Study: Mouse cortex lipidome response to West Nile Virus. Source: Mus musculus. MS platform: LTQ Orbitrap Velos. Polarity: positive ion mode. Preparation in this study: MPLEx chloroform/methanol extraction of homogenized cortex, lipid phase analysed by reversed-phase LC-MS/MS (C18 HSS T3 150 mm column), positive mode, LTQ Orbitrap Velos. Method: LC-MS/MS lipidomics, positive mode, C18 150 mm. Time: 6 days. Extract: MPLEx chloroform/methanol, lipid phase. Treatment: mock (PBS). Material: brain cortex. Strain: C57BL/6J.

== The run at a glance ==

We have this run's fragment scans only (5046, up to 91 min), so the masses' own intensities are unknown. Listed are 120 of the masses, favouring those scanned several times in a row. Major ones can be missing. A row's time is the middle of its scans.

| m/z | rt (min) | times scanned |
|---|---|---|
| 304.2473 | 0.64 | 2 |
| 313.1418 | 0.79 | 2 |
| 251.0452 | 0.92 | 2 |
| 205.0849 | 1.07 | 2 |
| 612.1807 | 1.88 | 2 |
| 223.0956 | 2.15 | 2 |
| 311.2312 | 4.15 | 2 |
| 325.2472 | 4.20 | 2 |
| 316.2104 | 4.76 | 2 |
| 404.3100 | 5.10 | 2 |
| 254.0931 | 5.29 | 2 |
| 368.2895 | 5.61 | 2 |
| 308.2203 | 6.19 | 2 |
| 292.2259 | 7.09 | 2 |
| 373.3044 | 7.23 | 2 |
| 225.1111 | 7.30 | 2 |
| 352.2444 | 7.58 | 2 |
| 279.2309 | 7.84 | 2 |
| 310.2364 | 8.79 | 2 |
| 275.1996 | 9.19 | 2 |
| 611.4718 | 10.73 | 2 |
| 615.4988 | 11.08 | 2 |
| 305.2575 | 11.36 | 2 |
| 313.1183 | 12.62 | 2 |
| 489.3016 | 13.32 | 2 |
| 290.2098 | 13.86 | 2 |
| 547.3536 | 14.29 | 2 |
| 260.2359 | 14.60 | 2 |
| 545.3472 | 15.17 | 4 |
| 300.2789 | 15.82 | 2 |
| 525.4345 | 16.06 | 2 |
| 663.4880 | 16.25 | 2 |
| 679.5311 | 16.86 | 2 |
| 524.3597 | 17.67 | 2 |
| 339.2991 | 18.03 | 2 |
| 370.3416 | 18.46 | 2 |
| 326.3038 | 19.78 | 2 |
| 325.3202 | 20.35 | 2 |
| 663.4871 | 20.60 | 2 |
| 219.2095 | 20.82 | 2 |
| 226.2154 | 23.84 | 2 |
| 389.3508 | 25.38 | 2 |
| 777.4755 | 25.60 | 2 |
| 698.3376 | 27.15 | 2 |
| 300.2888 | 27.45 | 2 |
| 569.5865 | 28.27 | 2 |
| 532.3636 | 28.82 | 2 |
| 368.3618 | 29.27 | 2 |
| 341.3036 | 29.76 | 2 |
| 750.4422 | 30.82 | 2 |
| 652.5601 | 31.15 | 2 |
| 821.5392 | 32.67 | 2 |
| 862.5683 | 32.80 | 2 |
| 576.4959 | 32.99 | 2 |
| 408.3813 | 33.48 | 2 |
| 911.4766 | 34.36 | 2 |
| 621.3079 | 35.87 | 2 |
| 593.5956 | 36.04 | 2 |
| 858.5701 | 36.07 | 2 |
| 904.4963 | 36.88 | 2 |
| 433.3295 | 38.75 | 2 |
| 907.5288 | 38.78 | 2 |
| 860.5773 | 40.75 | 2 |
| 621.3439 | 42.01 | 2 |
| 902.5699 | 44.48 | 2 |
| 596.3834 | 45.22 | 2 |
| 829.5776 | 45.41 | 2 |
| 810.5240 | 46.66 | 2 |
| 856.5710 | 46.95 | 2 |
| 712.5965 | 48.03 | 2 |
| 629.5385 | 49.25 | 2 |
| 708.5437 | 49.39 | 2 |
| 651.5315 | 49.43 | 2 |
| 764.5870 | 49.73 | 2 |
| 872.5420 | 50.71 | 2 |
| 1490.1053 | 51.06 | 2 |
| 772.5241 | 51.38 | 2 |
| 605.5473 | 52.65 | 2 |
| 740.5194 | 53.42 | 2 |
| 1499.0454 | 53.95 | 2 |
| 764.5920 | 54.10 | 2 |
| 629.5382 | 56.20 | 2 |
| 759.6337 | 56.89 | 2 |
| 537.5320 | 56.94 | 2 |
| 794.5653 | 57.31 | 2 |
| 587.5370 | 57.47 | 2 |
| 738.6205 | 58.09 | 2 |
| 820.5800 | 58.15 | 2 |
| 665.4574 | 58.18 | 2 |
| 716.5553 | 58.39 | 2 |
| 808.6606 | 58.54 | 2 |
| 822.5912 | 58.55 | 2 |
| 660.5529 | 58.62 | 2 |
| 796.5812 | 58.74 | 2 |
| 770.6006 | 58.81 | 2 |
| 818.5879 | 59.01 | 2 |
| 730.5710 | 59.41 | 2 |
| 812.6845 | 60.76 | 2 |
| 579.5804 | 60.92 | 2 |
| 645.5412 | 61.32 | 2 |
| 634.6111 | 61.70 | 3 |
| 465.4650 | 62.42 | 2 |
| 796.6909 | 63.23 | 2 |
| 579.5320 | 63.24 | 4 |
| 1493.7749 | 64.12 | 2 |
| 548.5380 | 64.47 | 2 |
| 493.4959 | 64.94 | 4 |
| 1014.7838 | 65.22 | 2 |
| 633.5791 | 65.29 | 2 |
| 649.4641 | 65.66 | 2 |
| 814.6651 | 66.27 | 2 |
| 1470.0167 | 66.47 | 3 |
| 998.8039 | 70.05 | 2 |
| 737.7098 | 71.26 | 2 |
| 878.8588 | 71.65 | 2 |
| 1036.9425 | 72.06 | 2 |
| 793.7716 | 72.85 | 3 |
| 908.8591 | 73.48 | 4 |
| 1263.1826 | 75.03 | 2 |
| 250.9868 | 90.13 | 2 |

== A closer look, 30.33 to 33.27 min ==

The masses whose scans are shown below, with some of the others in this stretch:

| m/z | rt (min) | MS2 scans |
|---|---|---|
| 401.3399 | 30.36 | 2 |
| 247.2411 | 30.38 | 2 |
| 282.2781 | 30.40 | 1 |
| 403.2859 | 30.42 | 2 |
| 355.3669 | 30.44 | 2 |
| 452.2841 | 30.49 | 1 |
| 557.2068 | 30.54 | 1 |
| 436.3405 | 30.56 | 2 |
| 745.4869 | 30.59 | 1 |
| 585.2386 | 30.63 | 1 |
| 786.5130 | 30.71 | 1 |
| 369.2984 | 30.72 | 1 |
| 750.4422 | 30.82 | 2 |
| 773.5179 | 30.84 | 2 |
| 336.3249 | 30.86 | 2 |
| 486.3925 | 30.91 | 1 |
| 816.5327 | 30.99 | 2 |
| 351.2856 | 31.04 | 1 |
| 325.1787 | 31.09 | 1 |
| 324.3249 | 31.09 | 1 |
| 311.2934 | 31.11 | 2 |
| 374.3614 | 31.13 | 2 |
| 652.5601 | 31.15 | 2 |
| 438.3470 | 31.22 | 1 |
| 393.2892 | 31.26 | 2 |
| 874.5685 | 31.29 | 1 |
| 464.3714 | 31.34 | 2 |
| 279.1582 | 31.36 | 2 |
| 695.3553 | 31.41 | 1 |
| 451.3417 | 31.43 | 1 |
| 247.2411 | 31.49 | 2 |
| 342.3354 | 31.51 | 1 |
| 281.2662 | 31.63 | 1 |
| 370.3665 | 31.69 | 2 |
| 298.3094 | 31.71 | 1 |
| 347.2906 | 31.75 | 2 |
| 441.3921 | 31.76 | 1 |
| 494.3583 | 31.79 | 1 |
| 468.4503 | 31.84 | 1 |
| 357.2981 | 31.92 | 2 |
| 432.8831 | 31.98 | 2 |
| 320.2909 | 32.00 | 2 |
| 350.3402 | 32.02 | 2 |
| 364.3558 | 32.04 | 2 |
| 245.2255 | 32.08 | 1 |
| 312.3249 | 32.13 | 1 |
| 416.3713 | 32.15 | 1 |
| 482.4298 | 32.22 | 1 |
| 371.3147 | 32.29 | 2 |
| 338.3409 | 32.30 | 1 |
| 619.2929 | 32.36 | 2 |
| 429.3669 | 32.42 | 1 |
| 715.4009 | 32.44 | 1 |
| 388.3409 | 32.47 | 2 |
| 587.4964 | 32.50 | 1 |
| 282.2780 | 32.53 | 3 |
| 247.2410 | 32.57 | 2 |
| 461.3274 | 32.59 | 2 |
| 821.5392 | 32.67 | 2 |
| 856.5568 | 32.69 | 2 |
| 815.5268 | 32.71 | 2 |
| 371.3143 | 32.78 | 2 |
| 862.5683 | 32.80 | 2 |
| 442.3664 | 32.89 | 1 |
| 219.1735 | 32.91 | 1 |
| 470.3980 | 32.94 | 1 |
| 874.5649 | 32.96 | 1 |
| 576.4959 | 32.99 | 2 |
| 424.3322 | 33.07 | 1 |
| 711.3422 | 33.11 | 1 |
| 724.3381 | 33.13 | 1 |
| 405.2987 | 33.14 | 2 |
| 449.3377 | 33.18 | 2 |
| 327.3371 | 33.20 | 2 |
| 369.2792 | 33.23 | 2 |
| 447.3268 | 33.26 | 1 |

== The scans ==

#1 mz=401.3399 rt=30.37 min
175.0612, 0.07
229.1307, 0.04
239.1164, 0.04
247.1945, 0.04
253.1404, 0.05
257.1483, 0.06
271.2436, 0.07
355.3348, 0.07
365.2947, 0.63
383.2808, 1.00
Composition C27H45O2+; not identified further. A better scan would help confirm this. Much of the strong signal is not assigned to this ion.

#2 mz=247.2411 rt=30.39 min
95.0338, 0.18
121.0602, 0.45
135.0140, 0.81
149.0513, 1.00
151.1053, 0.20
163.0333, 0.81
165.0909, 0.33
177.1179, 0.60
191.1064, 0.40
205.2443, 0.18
Composition C18H31+; not identified further. A better scan would help confirm this. Much of the strong signal is not assigned to this ion.

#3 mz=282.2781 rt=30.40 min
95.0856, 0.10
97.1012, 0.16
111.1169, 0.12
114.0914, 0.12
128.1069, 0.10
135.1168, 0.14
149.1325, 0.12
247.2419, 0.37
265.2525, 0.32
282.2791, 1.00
Tentatively the lipid FA 18:1 amide (C18H35NO, [M+H]+). Confidence 0.53.
Peak assignments:
- 282.2791 precursor
- 265.2525 C18H33O+
- 247.2419 C18H31+
- 149.1325 C11H17+
- 135.1168 C10H15+
- 128.1069 C7H14NO+
- 114.0914 C6H12NO+
- 111.1169 C8H15+
- 97.1012 C7H13+
- 95.0856 C7H11+

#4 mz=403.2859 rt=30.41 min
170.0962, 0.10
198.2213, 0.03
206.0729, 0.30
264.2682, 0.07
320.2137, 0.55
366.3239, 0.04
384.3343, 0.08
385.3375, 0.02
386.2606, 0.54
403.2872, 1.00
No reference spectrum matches. Ranked ion formulas (unconfirmed): C25H40ClN2+ 0.45. Losses from the precursor: NH3 to 386.2606. Low-mass fragments fit 170.0962 C12H12N+.

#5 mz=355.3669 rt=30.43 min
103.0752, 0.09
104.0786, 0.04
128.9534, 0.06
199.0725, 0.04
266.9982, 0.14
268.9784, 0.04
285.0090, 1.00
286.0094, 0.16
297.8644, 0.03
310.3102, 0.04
Reads as siloxane background ion. Confidence 0.95.

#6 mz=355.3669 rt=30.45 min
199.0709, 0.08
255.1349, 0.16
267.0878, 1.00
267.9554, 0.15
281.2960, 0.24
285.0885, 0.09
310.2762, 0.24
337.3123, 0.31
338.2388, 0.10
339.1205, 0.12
Reads as siloxane background ion. A better scan would help confirm this. Confidence 0.93.

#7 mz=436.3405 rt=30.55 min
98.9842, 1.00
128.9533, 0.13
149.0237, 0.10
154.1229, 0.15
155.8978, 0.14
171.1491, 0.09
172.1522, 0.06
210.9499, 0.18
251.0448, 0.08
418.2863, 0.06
Best ion formula, uncertain: C26H46NO4+. A better scan would help confirm this. Much of the strong signal is not assigned to this ion.

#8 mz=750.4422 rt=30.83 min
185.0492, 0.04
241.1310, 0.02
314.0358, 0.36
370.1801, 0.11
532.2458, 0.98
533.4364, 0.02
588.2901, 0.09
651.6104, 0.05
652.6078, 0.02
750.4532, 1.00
Likely formula C44H61N3O6 ([M+Na]+, ion C44H61N3NaO6+). A better scan would help confirm this. Confidence 0.80.
Candidates for C44H61N3O6 [M+Na]+, with the chance of each:
- CC(C)(C)c1cc(Cn2c(=O)n(Cc3cc(C(C)(C)C)c(O)c(C(C)(C)C)c3)c(=O)n(Cc3cc(C(C)(C)C)c(O)c(C(C)(C)C)c3)c2=O)ccc1O: 0.17
- not listed: 0.83
Peak assignments:
- 750.4532 precursor
- 370.1801 C25H24NO2+

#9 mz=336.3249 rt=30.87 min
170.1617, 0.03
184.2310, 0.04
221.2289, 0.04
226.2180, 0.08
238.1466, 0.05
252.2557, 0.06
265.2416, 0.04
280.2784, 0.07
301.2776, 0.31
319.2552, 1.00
Composition C22H42NO+; not identified further. A better scan would help confirm this. Much of the strong signal is not assigned to this ion.

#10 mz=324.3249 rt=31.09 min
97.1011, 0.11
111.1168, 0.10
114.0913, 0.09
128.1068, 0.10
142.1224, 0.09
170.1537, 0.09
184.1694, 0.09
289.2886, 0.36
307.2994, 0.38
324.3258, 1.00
Likely formula C21H41NO ([M+H]+, ion C21H42NO+). Confidence 0.94. Class: Fatty Acyls.
Peak assignments:
- 324.3258 precursor
- 307.2994 C21H39O+
- 289.2886 C21H37+
- 184.1694 C11H22NO+
- 170.1537 C10H20NO+
- 142.1224 C8H16NO+
- 128.1068 C7H14NO+
- 114.0913 C6H12NO+
- 111.1168 C8H15+
- 97.1011 C7H13+

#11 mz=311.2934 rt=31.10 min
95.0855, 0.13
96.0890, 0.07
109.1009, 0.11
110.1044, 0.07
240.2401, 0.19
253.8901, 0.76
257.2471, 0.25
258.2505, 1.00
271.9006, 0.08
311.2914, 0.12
Best ion formula, uncertain: C20H39O2+. A better scan would help confirm this. Much of the strong signal is not assigned to this ion.

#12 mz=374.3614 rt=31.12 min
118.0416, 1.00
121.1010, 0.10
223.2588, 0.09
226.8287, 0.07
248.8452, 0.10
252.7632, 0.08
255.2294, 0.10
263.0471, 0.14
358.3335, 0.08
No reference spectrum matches. Ranked ion formulas (unconfirmed): C22H48NO3+ 0.29. Low-mass fragments fit 121.1010 C9H13+.

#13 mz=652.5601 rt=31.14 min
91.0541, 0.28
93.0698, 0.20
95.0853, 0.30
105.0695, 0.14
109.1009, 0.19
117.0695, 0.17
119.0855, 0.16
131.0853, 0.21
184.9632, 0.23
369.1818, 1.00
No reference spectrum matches. No confident formula. Low-mass fragments fit 131.0853 C10H11+, 119.0855 C9H11+, 117.0695 C9H9+, 109.1009 C8H13+, 105.0695 C8H9+, 95.0853 C7H11+, 93.0698 C7H9+, 91.0541 C7H7+.

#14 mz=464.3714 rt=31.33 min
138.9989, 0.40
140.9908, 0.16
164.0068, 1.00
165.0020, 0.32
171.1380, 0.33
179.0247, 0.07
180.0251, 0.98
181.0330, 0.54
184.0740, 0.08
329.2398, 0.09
Best ion formula, uncertain: C28H50NO4+. A better scan would help confirm this. Much of the strong signal is not assigned to this ion.

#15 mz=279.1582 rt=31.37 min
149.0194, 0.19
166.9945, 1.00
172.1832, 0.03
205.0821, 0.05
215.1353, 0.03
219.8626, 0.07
Composition C16H23O4+; not identified further. A better scan would help confirm this. Much of the strong signal is not assigned to this ion.

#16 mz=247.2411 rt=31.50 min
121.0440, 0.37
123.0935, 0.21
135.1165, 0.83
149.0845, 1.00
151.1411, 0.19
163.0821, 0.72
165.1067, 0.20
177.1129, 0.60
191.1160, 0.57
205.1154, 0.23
Composition C18H31+; not identified further. A better scan would help confirm this. Much of the strong signal is not assigned to this ion.

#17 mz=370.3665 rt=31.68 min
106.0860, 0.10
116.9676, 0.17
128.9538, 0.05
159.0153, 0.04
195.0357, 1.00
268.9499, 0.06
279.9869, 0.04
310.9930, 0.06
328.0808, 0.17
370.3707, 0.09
Best ion formula, uncertain: C23H48NO2+. A better scan would help confirm this. Much of the strong signal is not assigned to this ion.

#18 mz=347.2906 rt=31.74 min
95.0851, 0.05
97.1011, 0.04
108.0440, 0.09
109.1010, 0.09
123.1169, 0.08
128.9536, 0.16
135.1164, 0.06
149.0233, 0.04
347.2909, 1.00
Composition C21H40NaO2+; not identified further. This ion alone may not settle the call. Confidence 0.90.
Peak assignments:
- 347.2909 precursor
- 135.1164 C10H15+
- 123.1169 C9H15+
- 109.1010 C8H13+
- 97.1011 C7H13+
- 95.0851 C7H11+

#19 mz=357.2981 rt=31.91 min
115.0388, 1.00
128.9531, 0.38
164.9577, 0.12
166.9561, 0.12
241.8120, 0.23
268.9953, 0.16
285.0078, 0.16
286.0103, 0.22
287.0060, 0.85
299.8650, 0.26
Likely formula C21H40O4 ([M+H]+, ion C21H41O4+). Much of the strong signal is not assigned to this ion.

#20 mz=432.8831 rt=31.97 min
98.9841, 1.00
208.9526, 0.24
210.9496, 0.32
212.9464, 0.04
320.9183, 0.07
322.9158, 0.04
Reads as inorganic or metal-containing ion. Confidence 0.80.

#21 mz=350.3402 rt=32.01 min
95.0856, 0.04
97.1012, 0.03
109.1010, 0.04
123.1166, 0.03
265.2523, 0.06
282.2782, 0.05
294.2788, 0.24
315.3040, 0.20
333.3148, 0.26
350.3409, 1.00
Tentatively the lipid FA 23:2 amide (C23H43NO, [M+H]+). Confidence 0.70.
Peak assignments:
- 350.3409 precursor
- 333.3148 C23H41O+
- 315.3040 C23H39+
- 294.2788 C19H36NO+
- 282.2782 C18H36NO+
- 265.2523 C18H33O+
- 123.1166 C9H15+
- 109.1010 C8H13+
- 97.1012 C7H13+
- 95.0856 C7H11+

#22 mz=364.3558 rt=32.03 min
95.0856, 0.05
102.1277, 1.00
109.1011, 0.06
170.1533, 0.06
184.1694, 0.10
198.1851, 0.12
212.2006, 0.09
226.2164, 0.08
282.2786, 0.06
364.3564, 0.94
Tentatively the lipid FA 18:2 amide of hexylamine (C24H45NO, [M+H]+). Confidence 0.64.
Peak assignments:
- 364.3564 precursor
- 282.2786 C18H36NO+
- 226.2164 C14H28NO+
- 212.2006 C13H26NO+
- 198.1851 C12H24NO+
- 184.1694 C11H22NO+
- 170.1533 C10H20NO+
- 109.1011 C8H13+
- 102.1277 C6H16N+
- 95.0856 C7H11+

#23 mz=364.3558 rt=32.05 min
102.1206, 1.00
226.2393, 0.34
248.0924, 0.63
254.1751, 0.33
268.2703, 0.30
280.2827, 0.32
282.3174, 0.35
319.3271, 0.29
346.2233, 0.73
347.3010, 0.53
Composition C24H46NO+; not identified further. A better scan would help confirm this. Much of the strong signal is not assigned to this ion.

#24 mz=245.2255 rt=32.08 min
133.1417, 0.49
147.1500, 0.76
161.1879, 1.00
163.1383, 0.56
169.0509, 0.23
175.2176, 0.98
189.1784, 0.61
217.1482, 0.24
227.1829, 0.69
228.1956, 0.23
Best ion formula, uncertain: C18H29+. This ion alone may not settle the call. Much of the strong signal is not assigned to this ion.

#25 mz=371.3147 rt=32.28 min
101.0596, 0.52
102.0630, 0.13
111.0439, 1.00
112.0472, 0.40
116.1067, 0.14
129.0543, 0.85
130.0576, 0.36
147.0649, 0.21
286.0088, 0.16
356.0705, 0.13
Tentatively Di(2-ethylhexyl) adipate, CCCCC(CC)COC(=O)CCCCC(=O)OCC(CC)CCCC (C22H42O4, [M+H]+). Confidence 0.69. Class: Fatty Acyls.
Candidates for C22H42O4 [M+H]+, with the chance of each:
- Di(2-ethylhexyl) adipate, CCCCC(CC)COC(=O)CCCCC(=O)OCC(CC)CCCC: 0.69
- Dioctyl adipate, CCCCCCCCOC(=O)CCCCC(=O)OCCCCCCCC: 0.08
- not listed: 0.23
Peak assignments:
- 147.0649 C6H11O4+
- 129.0543 C6H9O3+
- 111.0439 C6H7O2+
- 101.0596 C5H9O2+

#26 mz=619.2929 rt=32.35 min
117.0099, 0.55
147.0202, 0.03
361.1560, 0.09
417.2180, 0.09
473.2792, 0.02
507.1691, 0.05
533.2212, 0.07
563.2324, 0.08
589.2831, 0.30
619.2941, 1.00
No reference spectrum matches. No confident formula. Losses from the precursor: CH2O to 589.2831, C4H8 to 563.2324.

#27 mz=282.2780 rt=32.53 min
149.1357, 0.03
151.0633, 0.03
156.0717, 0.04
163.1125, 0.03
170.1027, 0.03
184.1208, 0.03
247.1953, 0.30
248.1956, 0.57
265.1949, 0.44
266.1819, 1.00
Best ion formula, uncertain: C18H36NO+. Much of the strong signal is not assigned to this ion.

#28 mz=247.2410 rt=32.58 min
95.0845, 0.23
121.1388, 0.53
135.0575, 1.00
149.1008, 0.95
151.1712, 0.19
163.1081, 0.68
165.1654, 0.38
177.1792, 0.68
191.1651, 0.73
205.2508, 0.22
Composition C18H31+; not identified further. A better scan would help confirm this. Much of the strong signal is not assigned to this ion.

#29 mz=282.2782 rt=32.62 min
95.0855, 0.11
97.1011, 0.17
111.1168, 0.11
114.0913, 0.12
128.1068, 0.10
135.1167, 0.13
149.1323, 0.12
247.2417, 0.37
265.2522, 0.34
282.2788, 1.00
Tentatively the lipid FA 18:1 amide (C18H35NO, [M+H]+). Confidence 0.50.
Peak assignments:
- 282.2788 precursor
- 265.2522 C18H33O+
- 247.2417 C18H31+
- 149.1323 C11H17+
- 135.1167 C10H15+
- 128.1068 C7H14NO+
- 114.0913 C6H12NO+
- 111.1168 C8H15+
- 97.1011 C7H13+
- 95.0855 C7H11+

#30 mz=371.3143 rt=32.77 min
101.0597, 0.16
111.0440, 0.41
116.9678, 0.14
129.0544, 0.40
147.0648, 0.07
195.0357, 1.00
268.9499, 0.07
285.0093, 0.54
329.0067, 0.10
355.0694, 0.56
Composition C22H43O4+; not identified further. Much of the strong signal is not assigned to this ion.

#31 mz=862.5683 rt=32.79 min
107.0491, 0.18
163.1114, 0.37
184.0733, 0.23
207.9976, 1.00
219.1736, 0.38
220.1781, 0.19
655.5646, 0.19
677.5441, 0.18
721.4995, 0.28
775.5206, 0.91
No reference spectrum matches. No confident formula. Low-mass fragments fit 163.1114 C11H15O+, 107.0491 C7H7O+.

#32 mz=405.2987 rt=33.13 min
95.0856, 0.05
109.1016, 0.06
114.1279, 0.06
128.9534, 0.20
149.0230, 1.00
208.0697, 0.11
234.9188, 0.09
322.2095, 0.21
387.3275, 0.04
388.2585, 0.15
Best ion formula, uncertain: C25H41O4+. Confidence 0.66.
Peak assignments:
- 149.0230 C8H5O3+
- 109.1016 C8H13+
- 95.0856 C7H11+

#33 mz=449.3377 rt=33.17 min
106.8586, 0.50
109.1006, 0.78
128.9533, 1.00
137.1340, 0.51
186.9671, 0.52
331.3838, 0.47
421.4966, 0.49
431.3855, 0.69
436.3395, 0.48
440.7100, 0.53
Best ion formula, uncertain: C26H45N2O4+. A better scan would help confirm this.

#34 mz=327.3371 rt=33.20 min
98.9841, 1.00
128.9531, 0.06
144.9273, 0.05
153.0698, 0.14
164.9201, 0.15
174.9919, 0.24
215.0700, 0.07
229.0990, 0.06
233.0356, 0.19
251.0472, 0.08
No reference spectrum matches. No confident formula.

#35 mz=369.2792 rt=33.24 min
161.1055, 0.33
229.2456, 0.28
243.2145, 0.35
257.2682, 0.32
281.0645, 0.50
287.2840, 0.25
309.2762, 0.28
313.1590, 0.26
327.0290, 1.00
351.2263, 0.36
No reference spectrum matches. No confident formula.

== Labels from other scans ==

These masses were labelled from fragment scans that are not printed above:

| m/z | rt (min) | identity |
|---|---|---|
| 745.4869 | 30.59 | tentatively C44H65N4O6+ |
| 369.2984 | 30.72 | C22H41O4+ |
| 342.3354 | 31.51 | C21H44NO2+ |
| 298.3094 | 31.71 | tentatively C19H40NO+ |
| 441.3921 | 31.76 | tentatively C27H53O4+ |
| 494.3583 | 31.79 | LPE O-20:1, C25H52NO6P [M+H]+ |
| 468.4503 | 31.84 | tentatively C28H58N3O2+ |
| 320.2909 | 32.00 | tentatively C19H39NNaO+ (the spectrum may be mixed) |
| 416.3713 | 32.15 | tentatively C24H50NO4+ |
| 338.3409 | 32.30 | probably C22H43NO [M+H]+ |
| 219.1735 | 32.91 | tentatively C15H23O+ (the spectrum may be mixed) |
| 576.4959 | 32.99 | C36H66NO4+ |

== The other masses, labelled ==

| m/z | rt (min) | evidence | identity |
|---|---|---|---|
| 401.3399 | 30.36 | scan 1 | probably C27H45O2+ (the spectrum may be mixed) |
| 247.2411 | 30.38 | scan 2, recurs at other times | probably C18H31+ (the spectrum may be mixed) (perhaps background, or a peak's tail) |
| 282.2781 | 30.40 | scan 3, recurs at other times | tentatively FA 18:1 amide, C18H35NO [M+H]+, usually a lab contaminant (perhaps background, or a peak's tail) |
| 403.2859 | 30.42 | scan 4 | unknown |
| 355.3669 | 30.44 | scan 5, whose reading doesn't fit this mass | unknown |
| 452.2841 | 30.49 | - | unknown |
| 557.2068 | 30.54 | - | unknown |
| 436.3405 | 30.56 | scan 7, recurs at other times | tentatively C26H46NO4+ (the spectrum may be mixed) (perhaps background, or a peak's tail) |
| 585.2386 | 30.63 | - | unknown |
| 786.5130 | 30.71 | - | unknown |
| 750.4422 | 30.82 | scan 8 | probably C44H61N3O6 [M+Na]+ |
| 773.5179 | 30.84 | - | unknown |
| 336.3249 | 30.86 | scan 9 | probably C22H42NO+ (the spectrum may be mixed) |
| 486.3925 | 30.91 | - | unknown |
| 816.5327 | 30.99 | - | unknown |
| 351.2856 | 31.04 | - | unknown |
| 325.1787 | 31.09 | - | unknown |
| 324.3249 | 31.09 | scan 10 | probably C21H41NO [M+H]+ |
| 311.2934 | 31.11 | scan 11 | tentatively C20H39O2+ (the spectrum may be mixed) |
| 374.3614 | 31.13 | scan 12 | unknown |
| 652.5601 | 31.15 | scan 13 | unknown |
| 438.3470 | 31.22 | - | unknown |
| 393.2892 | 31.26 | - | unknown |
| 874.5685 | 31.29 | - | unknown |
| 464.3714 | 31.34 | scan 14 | tentatively C28H50NO4+ (the spectrum may be mixed) |
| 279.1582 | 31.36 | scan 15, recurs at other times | probably C16H23O4+ (the spectrum may be mixed) (perhaps background, or a peak's tail) |
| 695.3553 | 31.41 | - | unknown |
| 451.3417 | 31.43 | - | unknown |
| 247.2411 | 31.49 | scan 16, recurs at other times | probably C18H31+ (the spectrum may be mixed) (perhaps background, or a peak's tail) |
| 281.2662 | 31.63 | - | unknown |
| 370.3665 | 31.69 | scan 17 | tentatively C23H48NO2+ (the spectrum may be mixed) |
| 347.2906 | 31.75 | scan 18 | probably C21H40NaO2+ |
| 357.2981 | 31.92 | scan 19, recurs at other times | probably C21H40O4 [M+H]+ (the spectrum may be mixed) (perhaps background, or a peak's tail) |
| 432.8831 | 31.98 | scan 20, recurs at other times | probably an inorganic or metal-containing ion (perhaps background, or a peak's tail) |
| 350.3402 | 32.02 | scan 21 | tentatively FA 23:2 amide, C23H43NO [M+H]+, usually a lab contaminant |
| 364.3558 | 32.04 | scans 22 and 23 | tentatively FA 18:2 amide of hexylamine, C24H45NO [M+H]+ |
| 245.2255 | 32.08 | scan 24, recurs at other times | tentatively C18H29+ (the spectrum may be mixed) (perhaps background, or a peak's tail) |
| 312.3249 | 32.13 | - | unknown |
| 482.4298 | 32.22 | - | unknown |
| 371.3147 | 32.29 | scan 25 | tentatively Di(2-ethylhexyl) adipate, C22H42O4 [M+H]+, usually a lab contaminant |
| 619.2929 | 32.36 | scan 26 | unknown |
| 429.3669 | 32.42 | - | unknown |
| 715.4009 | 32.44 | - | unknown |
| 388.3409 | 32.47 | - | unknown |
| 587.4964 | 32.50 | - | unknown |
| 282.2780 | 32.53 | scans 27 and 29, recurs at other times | tentatively FA 18:1 amide, C18H35NO [M+H]+, usually a lab contaminant (perhaps background, or a peak's tail) |
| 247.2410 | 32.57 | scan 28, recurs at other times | probably C18H31+ (the spectrum may be mixed) (perhaps background, or a peak's tail) |
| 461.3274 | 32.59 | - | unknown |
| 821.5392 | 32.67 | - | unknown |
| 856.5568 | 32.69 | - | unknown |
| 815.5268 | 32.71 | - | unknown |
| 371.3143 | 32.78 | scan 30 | probably C22H43O4+ (the spectrum may be mixed) |
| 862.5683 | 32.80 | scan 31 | unknown |
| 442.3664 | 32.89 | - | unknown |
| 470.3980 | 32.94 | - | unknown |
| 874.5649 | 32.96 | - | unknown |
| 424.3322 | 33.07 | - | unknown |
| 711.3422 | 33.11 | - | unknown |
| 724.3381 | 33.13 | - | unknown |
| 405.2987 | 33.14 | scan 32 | tentatively C25H41O4+ |
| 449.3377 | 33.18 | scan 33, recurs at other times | tentatively C26H45N2O4+ (perhaps background, or a peak's tail) |
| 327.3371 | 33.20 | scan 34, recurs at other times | unknown (perhaps background, or a peak's tail) |
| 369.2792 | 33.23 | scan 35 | unknown |
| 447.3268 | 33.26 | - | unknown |